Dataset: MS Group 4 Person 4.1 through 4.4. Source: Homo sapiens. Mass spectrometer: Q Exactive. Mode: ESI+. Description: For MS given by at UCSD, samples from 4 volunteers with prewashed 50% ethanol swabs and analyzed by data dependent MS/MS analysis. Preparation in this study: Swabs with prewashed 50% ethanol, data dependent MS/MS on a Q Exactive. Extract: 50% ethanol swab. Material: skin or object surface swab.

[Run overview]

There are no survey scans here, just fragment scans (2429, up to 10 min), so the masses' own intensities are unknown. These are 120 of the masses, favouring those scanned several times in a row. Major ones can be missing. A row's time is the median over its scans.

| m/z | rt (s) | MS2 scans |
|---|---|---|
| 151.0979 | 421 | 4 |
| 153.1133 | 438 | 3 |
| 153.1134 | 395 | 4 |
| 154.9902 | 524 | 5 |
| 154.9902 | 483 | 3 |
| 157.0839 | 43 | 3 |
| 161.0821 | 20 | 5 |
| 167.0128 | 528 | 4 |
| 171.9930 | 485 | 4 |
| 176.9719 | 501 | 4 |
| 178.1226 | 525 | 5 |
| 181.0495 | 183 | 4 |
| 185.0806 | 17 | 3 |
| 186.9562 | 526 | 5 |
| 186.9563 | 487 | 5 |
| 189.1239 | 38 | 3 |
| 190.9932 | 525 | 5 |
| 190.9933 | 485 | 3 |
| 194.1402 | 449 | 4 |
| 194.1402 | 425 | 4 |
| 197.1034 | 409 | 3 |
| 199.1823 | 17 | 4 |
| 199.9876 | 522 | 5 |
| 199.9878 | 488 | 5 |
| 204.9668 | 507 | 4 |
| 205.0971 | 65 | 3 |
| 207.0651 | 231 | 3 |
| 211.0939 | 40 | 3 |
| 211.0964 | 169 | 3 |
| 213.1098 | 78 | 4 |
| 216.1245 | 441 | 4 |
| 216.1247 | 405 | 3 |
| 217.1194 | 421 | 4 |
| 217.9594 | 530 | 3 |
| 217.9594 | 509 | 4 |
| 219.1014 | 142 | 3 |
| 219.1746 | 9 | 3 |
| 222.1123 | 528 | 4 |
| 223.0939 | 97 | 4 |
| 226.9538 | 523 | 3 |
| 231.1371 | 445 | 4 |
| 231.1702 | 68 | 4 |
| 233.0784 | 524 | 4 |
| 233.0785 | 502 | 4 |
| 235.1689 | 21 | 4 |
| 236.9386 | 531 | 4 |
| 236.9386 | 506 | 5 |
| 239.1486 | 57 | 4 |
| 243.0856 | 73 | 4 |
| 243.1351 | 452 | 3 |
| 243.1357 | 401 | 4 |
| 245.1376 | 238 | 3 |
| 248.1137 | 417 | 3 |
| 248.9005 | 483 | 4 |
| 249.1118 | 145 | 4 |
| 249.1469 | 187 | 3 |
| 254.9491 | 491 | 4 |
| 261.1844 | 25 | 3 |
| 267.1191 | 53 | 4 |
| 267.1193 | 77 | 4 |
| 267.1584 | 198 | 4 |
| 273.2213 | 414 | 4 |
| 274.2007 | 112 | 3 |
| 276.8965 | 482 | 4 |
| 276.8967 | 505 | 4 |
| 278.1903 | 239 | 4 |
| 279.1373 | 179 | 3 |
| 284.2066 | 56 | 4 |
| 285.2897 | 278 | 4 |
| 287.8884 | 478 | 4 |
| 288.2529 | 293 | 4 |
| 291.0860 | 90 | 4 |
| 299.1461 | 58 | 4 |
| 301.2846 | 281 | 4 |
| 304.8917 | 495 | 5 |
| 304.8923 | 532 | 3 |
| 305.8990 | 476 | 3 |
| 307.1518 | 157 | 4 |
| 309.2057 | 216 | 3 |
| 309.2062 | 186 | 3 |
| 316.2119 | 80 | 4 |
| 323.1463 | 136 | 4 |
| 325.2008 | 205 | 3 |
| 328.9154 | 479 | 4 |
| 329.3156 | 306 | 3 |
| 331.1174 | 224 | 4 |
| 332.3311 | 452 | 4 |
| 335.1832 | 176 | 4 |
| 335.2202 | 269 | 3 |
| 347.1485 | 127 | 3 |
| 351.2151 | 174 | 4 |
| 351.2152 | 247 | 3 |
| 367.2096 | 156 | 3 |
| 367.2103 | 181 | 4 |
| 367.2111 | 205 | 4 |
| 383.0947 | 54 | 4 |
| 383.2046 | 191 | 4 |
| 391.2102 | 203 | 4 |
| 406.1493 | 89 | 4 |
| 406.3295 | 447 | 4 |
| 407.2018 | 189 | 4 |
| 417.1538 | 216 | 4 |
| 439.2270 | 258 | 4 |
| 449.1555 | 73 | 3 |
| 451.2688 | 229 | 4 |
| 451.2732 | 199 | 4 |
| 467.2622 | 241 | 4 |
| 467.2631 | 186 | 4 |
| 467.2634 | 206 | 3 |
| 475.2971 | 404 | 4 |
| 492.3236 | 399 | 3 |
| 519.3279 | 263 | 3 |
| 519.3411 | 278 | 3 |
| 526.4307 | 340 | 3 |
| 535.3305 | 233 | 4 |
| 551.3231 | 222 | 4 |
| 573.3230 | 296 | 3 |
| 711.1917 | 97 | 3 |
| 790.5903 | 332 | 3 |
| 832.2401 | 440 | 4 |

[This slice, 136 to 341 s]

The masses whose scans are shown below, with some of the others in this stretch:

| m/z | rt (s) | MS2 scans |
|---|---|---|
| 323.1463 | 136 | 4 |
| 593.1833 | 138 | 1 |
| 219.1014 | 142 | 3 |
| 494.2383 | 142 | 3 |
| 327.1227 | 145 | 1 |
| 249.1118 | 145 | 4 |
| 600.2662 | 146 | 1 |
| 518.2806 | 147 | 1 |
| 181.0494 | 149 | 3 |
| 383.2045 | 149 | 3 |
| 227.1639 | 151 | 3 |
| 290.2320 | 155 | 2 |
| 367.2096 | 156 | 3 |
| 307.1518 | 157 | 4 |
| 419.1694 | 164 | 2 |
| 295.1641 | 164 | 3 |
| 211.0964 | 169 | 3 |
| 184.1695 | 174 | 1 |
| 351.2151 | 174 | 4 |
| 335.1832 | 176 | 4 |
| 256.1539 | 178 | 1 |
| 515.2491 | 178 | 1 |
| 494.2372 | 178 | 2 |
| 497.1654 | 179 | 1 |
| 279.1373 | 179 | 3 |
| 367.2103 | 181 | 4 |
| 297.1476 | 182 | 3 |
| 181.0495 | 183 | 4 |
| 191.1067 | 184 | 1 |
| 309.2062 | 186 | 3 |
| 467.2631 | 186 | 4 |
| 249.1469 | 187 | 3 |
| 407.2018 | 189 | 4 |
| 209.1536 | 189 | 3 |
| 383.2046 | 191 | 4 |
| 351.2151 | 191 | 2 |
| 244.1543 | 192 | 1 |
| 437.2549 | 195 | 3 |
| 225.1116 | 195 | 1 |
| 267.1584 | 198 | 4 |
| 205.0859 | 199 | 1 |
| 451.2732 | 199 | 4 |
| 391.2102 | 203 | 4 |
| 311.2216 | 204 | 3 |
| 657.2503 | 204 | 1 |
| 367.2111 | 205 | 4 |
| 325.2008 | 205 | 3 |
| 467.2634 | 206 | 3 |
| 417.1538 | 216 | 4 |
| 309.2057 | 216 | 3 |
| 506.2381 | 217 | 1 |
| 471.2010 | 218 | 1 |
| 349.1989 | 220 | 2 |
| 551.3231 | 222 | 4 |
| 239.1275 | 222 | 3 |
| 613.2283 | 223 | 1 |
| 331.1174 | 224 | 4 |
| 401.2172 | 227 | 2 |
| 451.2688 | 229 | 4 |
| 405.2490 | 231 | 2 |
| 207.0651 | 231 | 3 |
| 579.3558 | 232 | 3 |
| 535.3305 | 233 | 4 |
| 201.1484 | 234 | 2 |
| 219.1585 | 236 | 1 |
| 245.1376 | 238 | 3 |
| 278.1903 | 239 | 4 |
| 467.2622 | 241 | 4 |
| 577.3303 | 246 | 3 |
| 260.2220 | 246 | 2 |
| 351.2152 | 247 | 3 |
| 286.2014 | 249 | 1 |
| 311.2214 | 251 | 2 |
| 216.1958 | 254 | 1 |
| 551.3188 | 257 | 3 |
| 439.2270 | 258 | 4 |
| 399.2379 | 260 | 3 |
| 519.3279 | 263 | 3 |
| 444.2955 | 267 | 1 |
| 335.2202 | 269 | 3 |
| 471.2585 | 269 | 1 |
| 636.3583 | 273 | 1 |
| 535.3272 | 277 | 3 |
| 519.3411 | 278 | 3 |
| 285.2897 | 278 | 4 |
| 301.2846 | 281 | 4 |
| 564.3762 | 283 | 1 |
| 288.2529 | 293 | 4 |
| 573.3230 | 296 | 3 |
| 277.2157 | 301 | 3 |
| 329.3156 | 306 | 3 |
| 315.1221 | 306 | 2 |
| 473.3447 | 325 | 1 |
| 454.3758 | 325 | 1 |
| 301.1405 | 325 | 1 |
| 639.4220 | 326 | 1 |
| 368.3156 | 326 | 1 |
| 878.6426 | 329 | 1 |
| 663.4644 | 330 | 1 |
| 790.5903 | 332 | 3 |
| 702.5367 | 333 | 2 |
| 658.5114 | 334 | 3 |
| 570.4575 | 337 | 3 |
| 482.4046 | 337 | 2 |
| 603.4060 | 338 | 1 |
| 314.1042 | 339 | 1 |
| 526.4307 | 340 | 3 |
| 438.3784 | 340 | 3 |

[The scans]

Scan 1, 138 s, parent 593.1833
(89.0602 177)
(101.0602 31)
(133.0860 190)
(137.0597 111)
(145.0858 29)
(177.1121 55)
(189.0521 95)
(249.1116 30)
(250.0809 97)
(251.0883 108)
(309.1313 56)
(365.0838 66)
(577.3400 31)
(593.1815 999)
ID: Likely formula C26H34O14 ([M+Na]+, ion C26H34NaO14+). (p = 0.93).
Candidates for C26H34O14 [M+Na]+, with the chance of each:
- COc1cc(C(=O)OCC2OC(Oc3c(OC)cc(CC(O)CO)cc3OC)C(O)C(O)C2O)cc(OC)c1O (in silico): 13%
- none of these: 87%
Assigned peaks:
- 89.0602 C4H9O2+
- 101.0602 C5H9O2+
- 133.0860 C6H13O3+
- 137.0597 C8H9O2+
- 145.0858 C7H13O3+
- 177.1121 C8H17O4+
- 189.0521 C9H10NaO3+
- 249.1116 C14H17O4+
- 250.0809 C11H15NaO5+•
- 251.0883 C11H16NaO5+
- 309.1313 C14H22NaO6+
- 365.0838 C15H18NaO9+
- 593.1815 C26H34NaO14+ (precursor)

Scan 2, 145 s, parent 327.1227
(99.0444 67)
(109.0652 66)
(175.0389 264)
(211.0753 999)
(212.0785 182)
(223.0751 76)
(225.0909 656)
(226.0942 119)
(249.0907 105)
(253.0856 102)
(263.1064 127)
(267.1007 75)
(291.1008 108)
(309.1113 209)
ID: The ion is C19H19O5+. (p = 0.99).
Assigned peaks:
- 99.0444 C5H7O2+
- 109.0652 C7H9O+
- 175.0389 C10H7O3+
- 211.0753 C14H11O2+
- 223.0751 C15H11O2+
- 225.0909 C15H13O2+
- 249.0907 C17H13O2+
- 253.0856 C16H13O3+
- 263.1064 C18H15O2+
- 267.1007 C17H15O3+
- 291.1008 C19H15O3+
- 309.1113 C19H17O4+

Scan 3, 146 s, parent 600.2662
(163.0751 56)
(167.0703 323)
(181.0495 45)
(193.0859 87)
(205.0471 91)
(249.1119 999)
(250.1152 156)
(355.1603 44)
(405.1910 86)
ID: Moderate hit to Lyoniresinol 9'-glucoside, COc1cc(C2c3c(cc(OC)c(O)c3OC)CC(CO)C2COC2OC(CO)C(O)C(O)C2O)cc(OC)c1O; C28H38O13 as [M+NH4]+. The formula is firmer than the structure. Belongs to Lignans, neolignans and related compounds > Lignan glycosides.
Assigned peaks:
- 167.0703 C9H11O3+
- 249.1119 C14H17O4+

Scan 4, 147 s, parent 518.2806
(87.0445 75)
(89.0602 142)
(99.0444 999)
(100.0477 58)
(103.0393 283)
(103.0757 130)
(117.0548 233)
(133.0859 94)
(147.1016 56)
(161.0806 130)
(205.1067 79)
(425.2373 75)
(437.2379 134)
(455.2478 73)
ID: Likely formula C21H40O13 ([M+NH4]+, ion C21H44NO13+). (p = 0.95). Likely class: Carboxylic acids and derivatives.
Assigned peaks:
- 87.0445 C4H7O2+
- 89.0602 C4H9O2+
- 99.0444 C5H7O2+
- 103.0393 C4H7O3+
- 103.0757 C5H11O2+
- 117.0548 C5H9O3+
- 133.0859 C6H13O3+
- 147.1016 C7H15O3+
- 161.0806 C7H13O4+
- 205.1067 C9H17O5+
- 425.2373 C19H37O10+
- 437.2379 C20H37O10+
- 455.2478 C20H39O11+

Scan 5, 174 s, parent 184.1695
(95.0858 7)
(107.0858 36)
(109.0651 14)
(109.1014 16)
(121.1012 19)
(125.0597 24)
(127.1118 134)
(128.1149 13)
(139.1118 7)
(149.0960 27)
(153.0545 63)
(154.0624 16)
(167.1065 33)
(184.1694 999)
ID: The ion is C11H22NO+. May be an in-source fragment. (p = 1.00).
Assigned peaks:
- 95.0858 C7H11+
- 107.0858 C8H11+
- 109.1014 C8H13+
- 121.1012 C9H13+
- 127.1118 C8H15O+
- 139.1118 C9H15O+
- 184.1694 C11H22NO+ (precursor)

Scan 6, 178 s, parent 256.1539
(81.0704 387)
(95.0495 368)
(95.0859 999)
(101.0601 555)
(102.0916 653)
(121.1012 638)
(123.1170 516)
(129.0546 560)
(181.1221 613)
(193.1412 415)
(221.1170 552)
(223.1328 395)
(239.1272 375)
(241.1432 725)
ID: The ion is C13H22NO4+. (p = 0.96).
Assigned peaks:
- 81.0704 C6H9+
- 95.0495 C6H7O+
- 95.0859 C7H11+
- 101.0601 C5H9O2+
- 121.1012 C9H13+
- 123.1170 C9H15+
- 129.0546 C6H9O3+
- 181.1221 C11H17O2+
- 221.1170 C13H17O3+
- 239.1272 C13H19O4+

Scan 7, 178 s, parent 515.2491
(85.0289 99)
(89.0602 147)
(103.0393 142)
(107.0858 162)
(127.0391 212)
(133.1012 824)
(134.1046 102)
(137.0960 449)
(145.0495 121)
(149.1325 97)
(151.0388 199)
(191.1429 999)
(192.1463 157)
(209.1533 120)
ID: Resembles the [M+H]+ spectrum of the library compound (CC1=C(C=CC(C)OC2OC(CO)C(O)C(O)C2OC2OCC(O)(CO)C2O)C(C)(C)CC(=O)C1, m/z 503.2487); the precursor differs by +C. Likely C25H38O11, observed as [M+H]+. The formula is firmer than the structure.
Assigned peaks:
- 85.0289 C4H5O2+
- 107.0858 C8H11+
- 133.1012 C10H13+
- 137.0960 C9H13O+
- 145.0495 C6H9O4+
- 149.1325 C11H17+
- 191.1429 C13H19O+
- 209.1533 C13H21O2+

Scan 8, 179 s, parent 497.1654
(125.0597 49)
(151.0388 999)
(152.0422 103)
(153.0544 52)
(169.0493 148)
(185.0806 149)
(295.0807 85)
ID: The ion is C23H29O12+. (p = 1.00). Likely class: Tannins.
Assigned peaks:
- 125.0597 C7H9O2+
- 151.0388 C8H7O3+
- 153.0544 C8H9O3+
- 169.0493 C8H9O4+
- 185.0806 C9H13O4+
- 295.0807 C14H15O7+

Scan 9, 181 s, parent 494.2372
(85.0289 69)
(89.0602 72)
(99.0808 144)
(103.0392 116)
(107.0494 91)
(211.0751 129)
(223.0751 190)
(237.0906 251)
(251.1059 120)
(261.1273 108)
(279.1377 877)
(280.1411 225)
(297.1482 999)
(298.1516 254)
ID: Likely formula C25H32O9 ([M+NH4]+, ion C25H36NO9+). (p = 1.00).
Assigned peaks:
- 85.0289 C4H5O2+
- 89.0602 C4H9O2+
- 99.0808 C6H11O+
- 103.0392 C4H7O3+
- 107.0494 C7H7O+
- 211.0751 C14H11O2+
- 223.0751 C15H11O2+
- 237.0906 C16H13O2+
- 251.1059 C17H15O2+
- 261.1273 C19H17O+
- 297.1482 C19H21O3+

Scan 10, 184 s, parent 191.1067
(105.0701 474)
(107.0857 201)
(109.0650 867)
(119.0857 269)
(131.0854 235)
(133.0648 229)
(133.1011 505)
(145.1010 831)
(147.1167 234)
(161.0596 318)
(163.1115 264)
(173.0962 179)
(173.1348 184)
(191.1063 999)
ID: The ion is C12H15O2+. (p = 1.00).
Assigned peaks:
- 105.0701 C8H9+
- 107.0857 C8H11+
- 109.0650 C7H9O+
- 119.0857 C9H11+
- 131.0854 C10H11+
- 133.0648 C9H9O+
- 133.1011 C10H13+
- 145.1010 C11H13+
- 147.1167 C11H15+
- 161.0596 C10H9O2+
- 163.1115 C11H15O+
- 173.0962 C12H13O+
- 191.1063 C12H15O2+ (precursor)

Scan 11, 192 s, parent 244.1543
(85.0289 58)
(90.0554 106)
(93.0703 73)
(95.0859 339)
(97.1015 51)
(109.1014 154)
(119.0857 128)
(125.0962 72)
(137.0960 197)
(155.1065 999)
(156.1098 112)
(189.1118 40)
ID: The ion is C12H22NO4+. (p = 1.00).
Assigned peaks:
- 85.0289 C4H5O2+
- 90.0554 C3H8NO2+
- 93.0703 C7H9+
- 95.0859 C7H11+
- 97.1015 C7H13+
- 109.1014 C8H13+
- 119.0857 C9H11+
- 125.0962 C8H13O+
- 137.0960 C9H13O+
- 155.1065 C9H15O2+
- 189.1118 C9H17O4+

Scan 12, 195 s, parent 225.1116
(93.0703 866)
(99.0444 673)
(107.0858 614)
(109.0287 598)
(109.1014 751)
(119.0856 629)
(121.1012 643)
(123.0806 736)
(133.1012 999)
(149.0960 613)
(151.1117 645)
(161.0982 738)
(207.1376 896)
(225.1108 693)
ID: The ion is C12H17O4+. (p = 0.99).
Assigned peaks:
- 93.0703 C7H9+
- 99.0444 C5H7O2+
- 107.0858 C8H11+
- 109.0287 C6H5O2+
- 109.1014 C8H13+
- 119.0856 C9H11+
- 121.1012 C9H13+
- 123.0806 C8H11O+
- 133.1012 C10H13+
- 149.0960 C10H13O+
- 151.1117 C10H15O+
- 225.1108 C12H17O4+ (precursor)

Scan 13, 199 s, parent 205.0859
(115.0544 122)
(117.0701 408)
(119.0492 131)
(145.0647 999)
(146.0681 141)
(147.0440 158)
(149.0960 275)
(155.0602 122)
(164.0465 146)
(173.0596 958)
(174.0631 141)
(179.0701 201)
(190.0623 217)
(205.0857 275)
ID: The ion is C12H13O3+. (p = 1.00).
Assigned peaks:
- 115.0544 C9H7+
- 117.0701 C9H9+
- 119.0492 C8H7O+
- 145.0647 C10H9O+
- 147.0440 C9H7O2+
- 149.0960 C10H13O+
- 164.0465 C9H8O3+•
- 173.0596 C11H9O2+
- 179.0701 C10H11O3+
- 190.0623 C11H10O3+•
- 205.0857 C12H13O3+ (precursor)

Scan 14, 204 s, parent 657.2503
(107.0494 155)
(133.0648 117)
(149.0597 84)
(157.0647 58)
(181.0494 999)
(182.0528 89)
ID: The ion is C34H41O13+. (p = 0.99). Likely class: Tannins.
Assigned peaks:
- 107.0494 C7H7O+
- 133.0648 C9H9O+
- 149.0597 C9H9O2+
- 157.0647 C11H9O+
- 181.0494 C9H9O4+

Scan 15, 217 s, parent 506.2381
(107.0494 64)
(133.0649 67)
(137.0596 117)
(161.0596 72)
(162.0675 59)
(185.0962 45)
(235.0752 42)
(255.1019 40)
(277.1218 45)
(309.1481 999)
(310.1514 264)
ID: Likely formula C26H32O9 ([M+NH4]+, ion C26H36NO9+). (p = 0.97).
Assigned peaks:
- 107.0494 C7H7O+
- 133.0649 C9H9O+
- 137.0596 C8H9O2+
- 161.0596 C10H9O2+
- 185.0962 C13H13O+
- 235.0752 C16H11O2+
- 255.1019 C16H15O3+
- 277.1218 C19H17O2+
- 309.1481 C20H21O3+

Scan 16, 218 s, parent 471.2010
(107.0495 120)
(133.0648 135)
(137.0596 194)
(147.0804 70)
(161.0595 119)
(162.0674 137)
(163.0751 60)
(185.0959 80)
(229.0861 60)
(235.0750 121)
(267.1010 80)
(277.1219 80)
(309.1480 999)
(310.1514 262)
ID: Comes out with scan 15, and together they fit one molecule, C26H32O9, as [M+NH4]+ there and [M+H-H2O]+ here. So this ion is probably C26H31O8+.
Assigned peaks:
- 107.0495 C7H7O+
- 133.0648 C9H9O+
- 137.0596 C8H9O2+
- 147.0804 C10H11O+
- 161.0595 C10H9O2+
- 162.0674 C10H10O2+•
- 163.0751 C10H11O2+
- 185.0959 C13H13O+
- 229.0861 C14H13O3+
- 235.0750 C16H11O2+
- 267.1010 C17H15O3+
- 277.1219 C19H17O2+
- 309.1480 C20H21O3+

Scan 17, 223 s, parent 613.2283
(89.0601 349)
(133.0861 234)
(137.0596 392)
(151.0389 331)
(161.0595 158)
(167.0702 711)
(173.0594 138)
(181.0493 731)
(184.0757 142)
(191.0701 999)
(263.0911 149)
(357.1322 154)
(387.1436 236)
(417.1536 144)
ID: Likely formula C32H36O12 ([M+H]+, ion C32H37O12+). (p = 0.89). Likely class: Furanoid lignans.
Assigned peaks:
- 89.0601 C4H9O2+
- 133.0861 C6H13O3+
- 137.0596 C8H9O2+
- 151.0389 C8H7O3+
- 161.0595 C10H9O2+
- 167.0702 C9H11O3+
- 173.0594 C11H9O2+
- 181.0493 C9H9O4+
- 191.0701 C11H11O3+
- 263.0911 C14H15O5+
- 357.1322 C20H21O6+
- 387.1436 C21H23O7+
- 417.1536 C22H25O8+

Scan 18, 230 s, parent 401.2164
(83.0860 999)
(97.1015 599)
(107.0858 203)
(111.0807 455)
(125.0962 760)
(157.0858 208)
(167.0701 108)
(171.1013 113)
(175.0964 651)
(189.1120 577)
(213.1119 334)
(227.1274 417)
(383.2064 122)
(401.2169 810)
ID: Best ion formula, uncertain: C20H33O8+. (p = 0.70).
Assigned peaks:
- 83.0860 C6H11+
- 97.1015 C7H13+
- 107.0858 C8H11+
- 111.0807 C7H11O+
- 125.0962 C8H13O+
- 157.0858 C8H13O3+
- 167.0701 C9H11O3+
- 171.1013 C9H15O3+
- 175.0964 C8H15O4+
- 189.1120 C9H17O4+
- 213.1119 C11H17O4+
- 227.1274 C12H19O4+
- 383.2064 C20H31O7+
- 401.2169 C20H33O8+ (precursor)

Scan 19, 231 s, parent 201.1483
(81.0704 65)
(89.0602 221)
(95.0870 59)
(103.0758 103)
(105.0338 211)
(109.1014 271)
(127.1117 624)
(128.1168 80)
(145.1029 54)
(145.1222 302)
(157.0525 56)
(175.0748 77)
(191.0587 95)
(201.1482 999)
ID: The ion is C11H21O3+. (p = 1.00).
Assigned peaks:
- 81.0704 C6H9+
- 103.0758 C5H11O2+
- 109.1014 C8H13+
- 127.1117 C8H15O+
- 145.1222 C8H17O2+
- 201.1482 C11H21O3+ (precursor)

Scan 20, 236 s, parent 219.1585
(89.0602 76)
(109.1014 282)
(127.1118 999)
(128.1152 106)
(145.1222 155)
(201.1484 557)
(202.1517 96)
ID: Likely formula C11H22O4 ([M+H]+, ion C11H23O4+). (p = 1.00). Likely class: Glycerolipids.
Assigned peaks:
- 89.0602 C4H9O2+
- 109.1014 C8H13+
- 127.1118 C8H15O+
- 145.1222 C8H17O2+
- 201.1484 C11H21O3+

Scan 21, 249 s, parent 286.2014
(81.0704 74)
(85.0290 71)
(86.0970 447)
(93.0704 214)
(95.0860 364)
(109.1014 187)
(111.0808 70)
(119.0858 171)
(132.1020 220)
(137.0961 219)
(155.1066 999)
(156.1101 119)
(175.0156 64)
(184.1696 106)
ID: The ion is C15H28NO4+. (p = 1.00). Likely class: Carboxylic acids and derivatives.
Assigned peaks:
- 81.0704 C6H9+
- 85.0290 C4H5O2+
- 86.0970 C5H12N+
- 93.0704 C7H9+
- 95.0860 C7H11+
- 109.1014 C8H13+
- 111.0808 C7H11O+
- 119.0858 C9H11+
- 132.1020 C6H14NO2+
- 137.0961 C9H13O+
- 155.1066 C9H15O2+
- 184.1696 C11H22NO+

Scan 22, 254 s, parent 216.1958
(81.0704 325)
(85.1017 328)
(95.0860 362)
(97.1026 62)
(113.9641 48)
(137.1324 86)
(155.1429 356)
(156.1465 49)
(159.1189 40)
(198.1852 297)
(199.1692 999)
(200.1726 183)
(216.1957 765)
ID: Likely formula C12H25NO2 ([M+H]+, ion C12H26NO2+). (p = 0.99). Likely class: Organonitrogen compounds.
Candidates for C12H25NO2 [M+H]+, with the chance of each:
- NAE 10:0, CCCCCCCCCC(=O)NCCO: 46%
- 2-aminoethyl decanoate, CCCCCCCCCC(=O)OCCN: 6%
- none of these: 48%
Assigned peaks:
- 81.0704 C6H9+
- 85.1017 C6H13+
- 95.0860 C7H11+
- 137.1324 C10H17+
- 155.1429 C10H19O+
- 198.1852 C12H24NO+
- 199.1692 C12H23O2+
- 216.1957 C12H26NO2+ (precursor)

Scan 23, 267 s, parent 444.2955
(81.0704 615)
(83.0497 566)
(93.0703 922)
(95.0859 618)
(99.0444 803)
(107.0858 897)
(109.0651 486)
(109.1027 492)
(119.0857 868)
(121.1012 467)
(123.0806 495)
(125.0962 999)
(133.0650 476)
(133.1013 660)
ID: The ion is C23H42NO7+. (p = 1.00).
Assigned peaks:
- 81.0704 C6H9+
- 83.0497 C5H7O+
- 93.0703 C7H9+
- 95.0859 C7H11+
- 99.0444 C5H7O2+
- 107.0858 C8H11+
- 109.0651 C7H9O+
- 119.0857 C9H11+
- 121.1012 C9H13+
- 123.0806 C8H11O+
- 125.0962 C8H13O+
- 133.0650 C9H9O+
- 133.1013 C10H13+

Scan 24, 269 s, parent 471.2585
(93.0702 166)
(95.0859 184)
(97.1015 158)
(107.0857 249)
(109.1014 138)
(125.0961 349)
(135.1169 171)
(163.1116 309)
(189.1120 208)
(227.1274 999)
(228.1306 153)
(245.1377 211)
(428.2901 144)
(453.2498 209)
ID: Best ion formula, uncertain: C24H39O9+. (p = 0.89).
Assigned peaks:
- 93.0702 C7H9+
- 95.0859 C7H11+
- 97.1015 C7H13+
- 107.0857 C8H11+
- 109.1014 C8H13+
- 125.0961 C8H13O+
- 135.1169 C10H15+
- 163.1116 C11H15O+
- 189.1120 C9H17O4+
- 227.1274 C12H19O4+
- 245.1377 C12H21O5+
- 453.2498 C24H37O8+

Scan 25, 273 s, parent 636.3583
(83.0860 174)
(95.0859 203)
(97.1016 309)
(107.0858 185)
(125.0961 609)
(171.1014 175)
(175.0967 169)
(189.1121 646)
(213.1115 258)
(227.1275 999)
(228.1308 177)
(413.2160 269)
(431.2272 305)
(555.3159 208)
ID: Likely formula C30H50O13 ([M+NH4]+, ion C30H54NO13+). (p = 0.98).
Assigned peaks:
- 83.0860 C6H11+
- 95.0859 C7H11+
- 97.1016 C7H13+
- 107.0858 C8H11+
- 125.0961 C8H13O+
- 171.1014 C9H15O3+
- 175.0967 C8H15O4+
- 189.1121 C9H17O4+
- 213.1115 C11H17O4+
- 227.1275 C12H19O4+
- 413.2160 C21H33O8+
- 431.2272 C21H35O9+
- 555.3159 C29H47O10+

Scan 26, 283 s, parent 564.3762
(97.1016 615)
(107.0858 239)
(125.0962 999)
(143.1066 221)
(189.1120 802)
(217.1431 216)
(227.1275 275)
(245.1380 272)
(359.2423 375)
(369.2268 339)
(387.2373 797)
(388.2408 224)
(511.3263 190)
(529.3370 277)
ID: Likely formula C28H50O10 ([M+NH4]+, ion C28H54NO10+). (p = 0.96).
Assigned peaks:
- 97.1016 C7H13+
- 107.0858 C8H11+
- 125.0962 C8H13O+
- 143.1066 C8H15O2+
- 189.1120 C9H17O4+
- 217.1431 C11H21O4+
- 227.1275 C12H19O4+
- 245.1380 C12H21O5+
- 359.2423 C19H35O6+
- 387.2373 C20H35O7+
- 511.3263 C28H47O8+
- 529.3370 C28H49O9+

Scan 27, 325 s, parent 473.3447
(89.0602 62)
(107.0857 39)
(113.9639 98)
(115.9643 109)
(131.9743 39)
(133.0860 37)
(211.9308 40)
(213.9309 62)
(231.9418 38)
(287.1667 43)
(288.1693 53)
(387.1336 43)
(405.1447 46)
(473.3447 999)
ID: The ion is C24H50NaO7+. This ion alone may not settle the call.

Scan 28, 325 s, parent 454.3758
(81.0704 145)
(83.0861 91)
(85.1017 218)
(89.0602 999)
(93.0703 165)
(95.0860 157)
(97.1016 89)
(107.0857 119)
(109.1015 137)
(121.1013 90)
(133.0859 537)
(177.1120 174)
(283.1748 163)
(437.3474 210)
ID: [M+NH4]+ of C23H48O7; a weak lead is CCCCCCCCCCCOCCOCCOCCOCCOCCOCCO or something close to it. (p = 0.58). Likely class: Organooxygen compounds.
Assigned peaks:
- 81.0704 C6H9+
- 83.0861 C6H11+
- 85.1017 C6H13+
- 89.0602 C4H9O2+
- 93.0703 C7H9+
- 95.0860 C7H11+
- 97.1016 C7H13+
- 107.0857 C8H11+
- 109.1015 C8H13+
- 121.1013 C9H13+
- 133.0859 C6H13O3+
- 177.1120 C8H17O4+
- 283.1748 C12H27O7+
- 437.3474 C23H49O7+

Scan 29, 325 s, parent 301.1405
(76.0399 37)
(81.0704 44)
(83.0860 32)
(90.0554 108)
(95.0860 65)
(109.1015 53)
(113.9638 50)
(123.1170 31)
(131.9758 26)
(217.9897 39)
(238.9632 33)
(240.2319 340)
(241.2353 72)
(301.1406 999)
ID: Best ion formula, uncertain: C16H22NaO4+. This scan alone may not settle the call.

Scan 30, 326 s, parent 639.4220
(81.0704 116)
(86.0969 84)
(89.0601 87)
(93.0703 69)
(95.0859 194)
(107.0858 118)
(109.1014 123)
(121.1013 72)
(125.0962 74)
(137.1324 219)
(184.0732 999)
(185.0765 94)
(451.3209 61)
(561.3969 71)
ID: Low-mass fragments fit 137.1324 C10H17+, 125.0962 C8H13O+, 121.1013 C9H13+, 109.1014 C8H13+, 107.0858 C8H11+, 95.0859 C7H11+, 93.0703 C7H9+, 89.0601 C4H9O2+, 86.0969 C5H12N+, 81.0704 C6H9+.

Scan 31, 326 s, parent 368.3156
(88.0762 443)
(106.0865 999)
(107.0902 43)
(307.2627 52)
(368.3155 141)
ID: Likely the lipid FA 18:2 amide of diethanolamine (C22H41NO3, [M+H]+). (p = 0.70).
Assigned peaks:
- 88.0762 C4H10NO+
- 106.0865 C4H12NO2+
- 307.2627 C20H35O2+
- 368.3155 C22H42NO3+ (precursor)

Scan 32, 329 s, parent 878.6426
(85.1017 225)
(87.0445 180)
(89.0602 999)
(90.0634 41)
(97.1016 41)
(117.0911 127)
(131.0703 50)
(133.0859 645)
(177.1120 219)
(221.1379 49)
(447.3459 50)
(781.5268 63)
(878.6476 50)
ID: Likely formula C43H88O16 ([M+NH4]+, ion C43H92NO16+). (p = 0.71).
Candidates for C43H88O16 [M+NH4]+, with the chance of each:
- CCCCCCCCCCCCCOCCOCCOCCOCCOCCOCCOCCOCCOCCOCCOCCOCCOCCOCCOCCO: 36%
- CC(C)CCCCCCCCCCOCCOCCOCCOCCOCCOCCOCCOCCOCCOCCOCCOCCOCCOCCOCCO: 7%
- none of these: 57%
Assigned peaks:
- 85.1017 C6H13+
- 87.0445 C4H7O2+
- 89.0602 C4H9O2+
- 97.1016 C7H13+
- 117.0911 C6H13O2+
- 131.0703 C6H11O3+
- 133.0859 C6H13O3+
- 177.1120 C8H17O4+
- 221.1379 C10H21O5+
- 447.3459 C28H47O4+
- 878.6476 C43H92NO16+ (precursor)

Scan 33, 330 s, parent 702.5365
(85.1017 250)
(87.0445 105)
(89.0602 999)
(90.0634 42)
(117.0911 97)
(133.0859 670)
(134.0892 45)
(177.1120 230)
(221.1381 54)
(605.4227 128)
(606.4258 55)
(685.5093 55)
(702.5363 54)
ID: Likely formula C35H72O12 ([M+NH4]+, ion C35H76NO12+). (p = 0.79).
Candidates for C35H72O12 [M+NH4]+, with the chance of each:
- CCCCCCCCCCCCCOCCOCCOCCOCCOCCOCCOCCOCCOCCOCCOCCO: 47%
- CC(C)CCCCCCCCCCOCCOCCOCCOCCOCCOCCOCCOCCOCCOCCOCCO: 4%
- none of these: 49%
Assigned peaks:
- 85.1017 C6H13+
- 87.0445 C4H7O2+
- 89.0602 C4H9O2+
- 117.0911 C6H13O2+
- 133.0859 C6H13O3+
- 177.1120 C8H17O4+
- 221.1381 C10H21O5+
- 685.5093 C35H73O12+
- 702.5363 C35H76NO12+ (precursor)

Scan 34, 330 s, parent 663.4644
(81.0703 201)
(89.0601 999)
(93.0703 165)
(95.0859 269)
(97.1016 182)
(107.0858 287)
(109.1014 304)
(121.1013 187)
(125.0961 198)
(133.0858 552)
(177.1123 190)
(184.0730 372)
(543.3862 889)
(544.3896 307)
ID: Low-mass fragments fit 133.0858 C6H13O3+, 125.0961 C8H13O+, 121.1013 C9H13+, 109.1014 C8H13+, 107.0858 C8H11+, 97.1016 C7H13+, 95.0859 C7H11+, 93.0703 C7H9+, 89.0601 C4H9O2+, 81.0703 C6H9+. Often a marker: 133.0858 (polyethylene glycol unit), 89.0601 (polyethylene glycol unit); isomers are possible.

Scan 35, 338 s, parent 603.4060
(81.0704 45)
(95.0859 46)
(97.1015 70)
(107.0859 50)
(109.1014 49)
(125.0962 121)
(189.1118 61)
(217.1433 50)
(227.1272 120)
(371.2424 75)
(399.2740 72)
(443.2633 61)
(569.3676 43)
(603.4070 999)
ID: Low-mass fragments fit 125.0962 C8H13O+, 109.1014 C8H13+, 107.0859 C8H11+, 97.1015 C7H13+, 95.0859 C7H11+, 81.0704 C6H9+.

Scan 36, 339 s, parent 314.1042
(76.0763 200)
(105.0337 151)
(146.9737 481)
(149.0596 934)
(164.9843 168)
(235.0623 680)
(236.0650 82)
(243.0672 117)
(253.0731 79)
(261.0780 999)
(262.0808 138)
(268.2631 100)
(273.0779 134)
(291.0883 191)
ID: Low-mass fragments fit 76.0763 C3H10NO+.

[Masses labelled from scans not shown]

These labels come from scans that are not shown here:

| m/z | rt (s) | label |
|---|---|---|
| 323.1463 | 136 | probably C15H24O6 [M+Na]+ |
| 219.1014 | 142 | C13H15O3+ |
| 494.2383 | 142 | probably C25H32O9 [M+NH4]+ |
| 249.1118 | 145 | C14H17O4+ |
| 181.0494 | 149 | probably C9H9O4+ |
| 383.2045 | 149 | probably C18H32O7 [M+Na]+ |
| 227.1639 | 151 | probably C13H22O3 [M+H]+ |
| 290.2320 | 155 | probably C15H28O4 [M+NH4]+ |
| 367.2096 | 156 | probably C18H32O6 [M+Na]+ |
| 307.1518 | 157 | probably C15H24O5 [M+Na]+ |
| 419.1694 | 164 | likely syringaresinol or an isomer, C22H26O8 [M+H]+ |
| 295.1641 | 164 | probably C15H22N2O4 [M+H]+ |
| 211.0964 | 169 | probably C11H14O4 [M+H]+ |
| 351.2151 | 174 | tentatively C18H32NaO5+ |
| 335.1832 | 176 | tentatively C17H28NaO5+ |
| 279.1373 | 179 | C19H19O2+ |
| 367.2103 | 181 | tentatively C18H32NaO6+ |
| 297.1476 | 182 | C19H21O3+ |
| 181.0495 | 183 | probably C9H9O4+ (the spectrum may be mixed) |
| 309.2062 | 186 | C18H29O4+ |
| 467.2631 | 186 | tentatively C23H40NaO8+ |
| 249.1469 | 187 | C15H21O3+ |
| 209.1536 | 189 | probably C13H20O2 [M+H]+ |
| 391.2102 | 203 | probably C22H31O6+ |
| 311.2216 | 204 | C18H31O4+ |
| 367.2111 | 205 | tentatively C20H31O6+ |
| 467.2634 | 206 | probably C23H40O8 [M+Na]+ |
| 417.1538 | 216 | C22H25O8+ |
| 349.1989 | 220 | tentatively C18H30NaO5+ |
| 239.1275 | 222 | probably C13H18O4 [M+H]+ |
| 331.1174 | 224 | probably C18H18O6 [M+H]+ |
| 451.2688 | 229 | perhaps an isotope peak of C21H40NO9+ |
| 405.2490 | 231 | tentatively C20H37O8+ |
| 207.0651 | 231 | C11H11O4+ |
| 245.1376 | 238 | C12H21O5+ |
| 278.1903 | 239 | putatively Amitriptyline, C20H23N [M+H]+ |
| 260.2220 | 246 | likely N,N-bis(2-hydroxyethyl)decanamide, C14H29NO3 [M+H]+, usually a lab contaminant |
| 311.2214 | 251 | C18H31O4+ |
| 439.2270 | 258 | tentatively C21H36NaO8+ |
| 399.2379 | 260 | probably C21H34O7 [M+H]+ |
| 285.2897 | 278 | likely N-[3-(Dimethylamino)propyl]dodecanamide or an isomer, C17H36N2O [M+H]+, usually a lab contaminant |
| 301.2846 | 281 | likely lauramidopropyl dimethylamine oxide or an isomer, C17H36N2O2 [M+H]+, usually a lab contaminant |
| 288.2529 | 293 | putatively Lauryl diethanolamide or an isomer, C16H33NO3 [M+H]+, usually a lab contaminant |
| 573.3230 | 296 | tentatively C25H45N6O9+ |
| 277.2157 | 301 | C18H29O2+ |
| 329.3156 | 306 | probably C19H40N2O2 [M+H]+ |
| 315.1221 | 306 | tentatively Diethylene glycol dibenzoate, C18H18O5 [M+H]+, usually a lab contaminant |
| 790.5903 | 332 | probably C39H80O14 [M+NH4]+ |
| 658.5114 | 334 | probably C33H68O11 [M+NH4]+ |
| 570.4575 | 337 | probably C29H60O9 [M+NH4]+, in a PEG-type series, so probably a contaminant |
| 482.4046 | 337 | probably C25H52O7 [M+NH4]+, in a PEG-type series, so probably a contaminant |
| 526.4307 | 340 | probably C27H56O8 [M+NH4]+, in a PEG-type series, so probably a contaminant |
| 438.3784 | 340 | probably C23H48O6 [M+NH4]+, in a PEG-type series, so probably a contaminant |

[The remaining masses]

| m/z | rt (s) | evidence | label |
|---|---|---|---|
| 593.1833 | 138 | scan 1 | probably C26H34O14 [M+Na]+ |
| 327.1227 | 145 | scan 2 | C19H19O5+ |
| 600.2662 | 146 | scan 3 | tentatively Lyoniresinol 9'-glucoside or an isomer, C28H38O13 [M+NH4]+ |
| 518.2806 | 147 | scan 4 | probably C21H40O13 [M+NH4]+ |
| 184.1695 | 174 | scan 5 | C11H22NO+ |
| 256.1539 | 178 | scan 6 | C13H22NO4+ |
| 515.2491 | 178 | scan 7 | probably C25H38O11 [M+H]+ |
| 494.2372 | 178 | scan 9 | probably C25H32O9 [M+NH4]+ |
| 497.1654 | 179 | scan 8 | C23H29O12+ |
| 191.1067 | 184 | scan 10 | C12H15O2+ |
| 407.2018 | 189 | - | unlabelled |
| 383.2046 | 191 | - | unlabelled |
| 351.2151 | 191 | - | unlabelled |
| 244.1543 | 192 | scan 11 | C12H22NO4+ |
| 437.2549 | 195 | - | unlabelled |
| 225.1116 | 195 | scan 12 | C12H17O4+ |
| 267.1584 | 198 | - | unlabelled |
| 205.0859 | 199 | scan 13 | C12H13O3+ |
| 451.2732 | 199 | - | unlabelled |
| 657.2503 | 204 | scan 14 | C34H41O13+ |
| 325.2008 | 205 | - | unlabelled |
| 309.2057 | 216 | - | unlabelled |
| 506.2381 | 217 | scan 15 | probably C26H32O9 [M+NH4]+ |
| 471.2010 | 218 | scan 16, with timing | probably [M+H-H2O]+ of the molecule that gives 506.2381 (C26H32O9) |
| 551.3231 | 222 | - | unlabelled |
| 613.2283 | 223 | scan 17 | probably C32H36O12 [M+H]+ |
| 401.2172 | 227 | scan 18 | tentatively C20H33O8+ |
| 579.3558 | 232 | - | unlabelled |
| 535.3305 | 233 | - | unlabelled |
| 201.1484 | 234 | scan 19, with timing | probably [M+H-H2O]+ of the molecule that gives 219.1585 (C11H22O4) |
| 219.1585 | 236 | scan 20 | probably C11H22O4 [M+H]+ |
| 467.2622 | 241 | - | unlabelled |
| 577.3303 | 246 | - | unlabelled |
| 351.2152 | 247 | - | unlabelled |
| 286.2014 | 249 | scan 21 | C15H28NO4+ |
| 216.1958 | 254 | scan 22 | probably C12H25NO2 [M+H]+ |
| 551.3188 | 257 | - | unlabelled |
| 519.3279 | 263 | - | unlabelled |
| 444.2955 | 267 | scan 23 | C23H42NO7+ |
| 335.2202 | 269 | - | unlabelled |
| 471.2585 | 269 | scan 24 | tentatively C24H39O9+ |
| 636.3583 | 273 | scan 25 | probably C30H50O13 [M+NH4]+ |
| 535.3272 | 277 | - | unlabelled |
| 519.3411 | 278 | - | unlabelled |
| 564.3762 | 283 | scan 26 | probably C28H50O10 [M+NH4]+ |
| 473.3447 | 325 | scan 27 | probably C24H50NaO7+ |
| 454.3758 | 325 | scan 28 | tentatively CCCCCCCCCCCOCCOCCOCCOCCOCCOCCO or an isomer, C23H48O7 [M+NH4]+, usually a lab contaminant |
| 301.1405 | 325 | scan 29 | tentatively C16H22NaO4+ |
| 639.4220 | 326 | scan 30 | unlabelled |
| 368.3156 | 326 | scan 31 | likely FA 18:2 amide of diethanolamine, C22H41NO3 [M+H]+, usually a lab contaminant |
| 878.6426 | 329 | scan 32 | probably C43H88O16 [M+NH4]+ |
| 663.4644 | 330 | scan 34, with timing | probably [M+Na]+ of the molecule that gives 658.5114 (C33H68O11) |
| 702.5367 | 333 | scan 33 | probably C35H72O12 [M+NH4]+ |
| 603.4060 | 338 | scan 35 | unlabelled |
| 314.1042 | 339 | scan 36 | unlabelled |

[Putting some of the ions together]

- At 217 s, 2 masses probably come from one molecule, C26H32O9: 506.2381 [M+NH4]+ and 471.2010 [M+H-H2O]+.
- At 236 s, 2 masses probably come from one molecule, C11H22O4: 219.1585 [M+H]+ and 201.1484 [M+H-H2O]+.
- At 334 s, 2 masses probably come from one molecule, C33H68O11: 658.5114 [M+NH4]+ and 663.4644 [M+Na]+.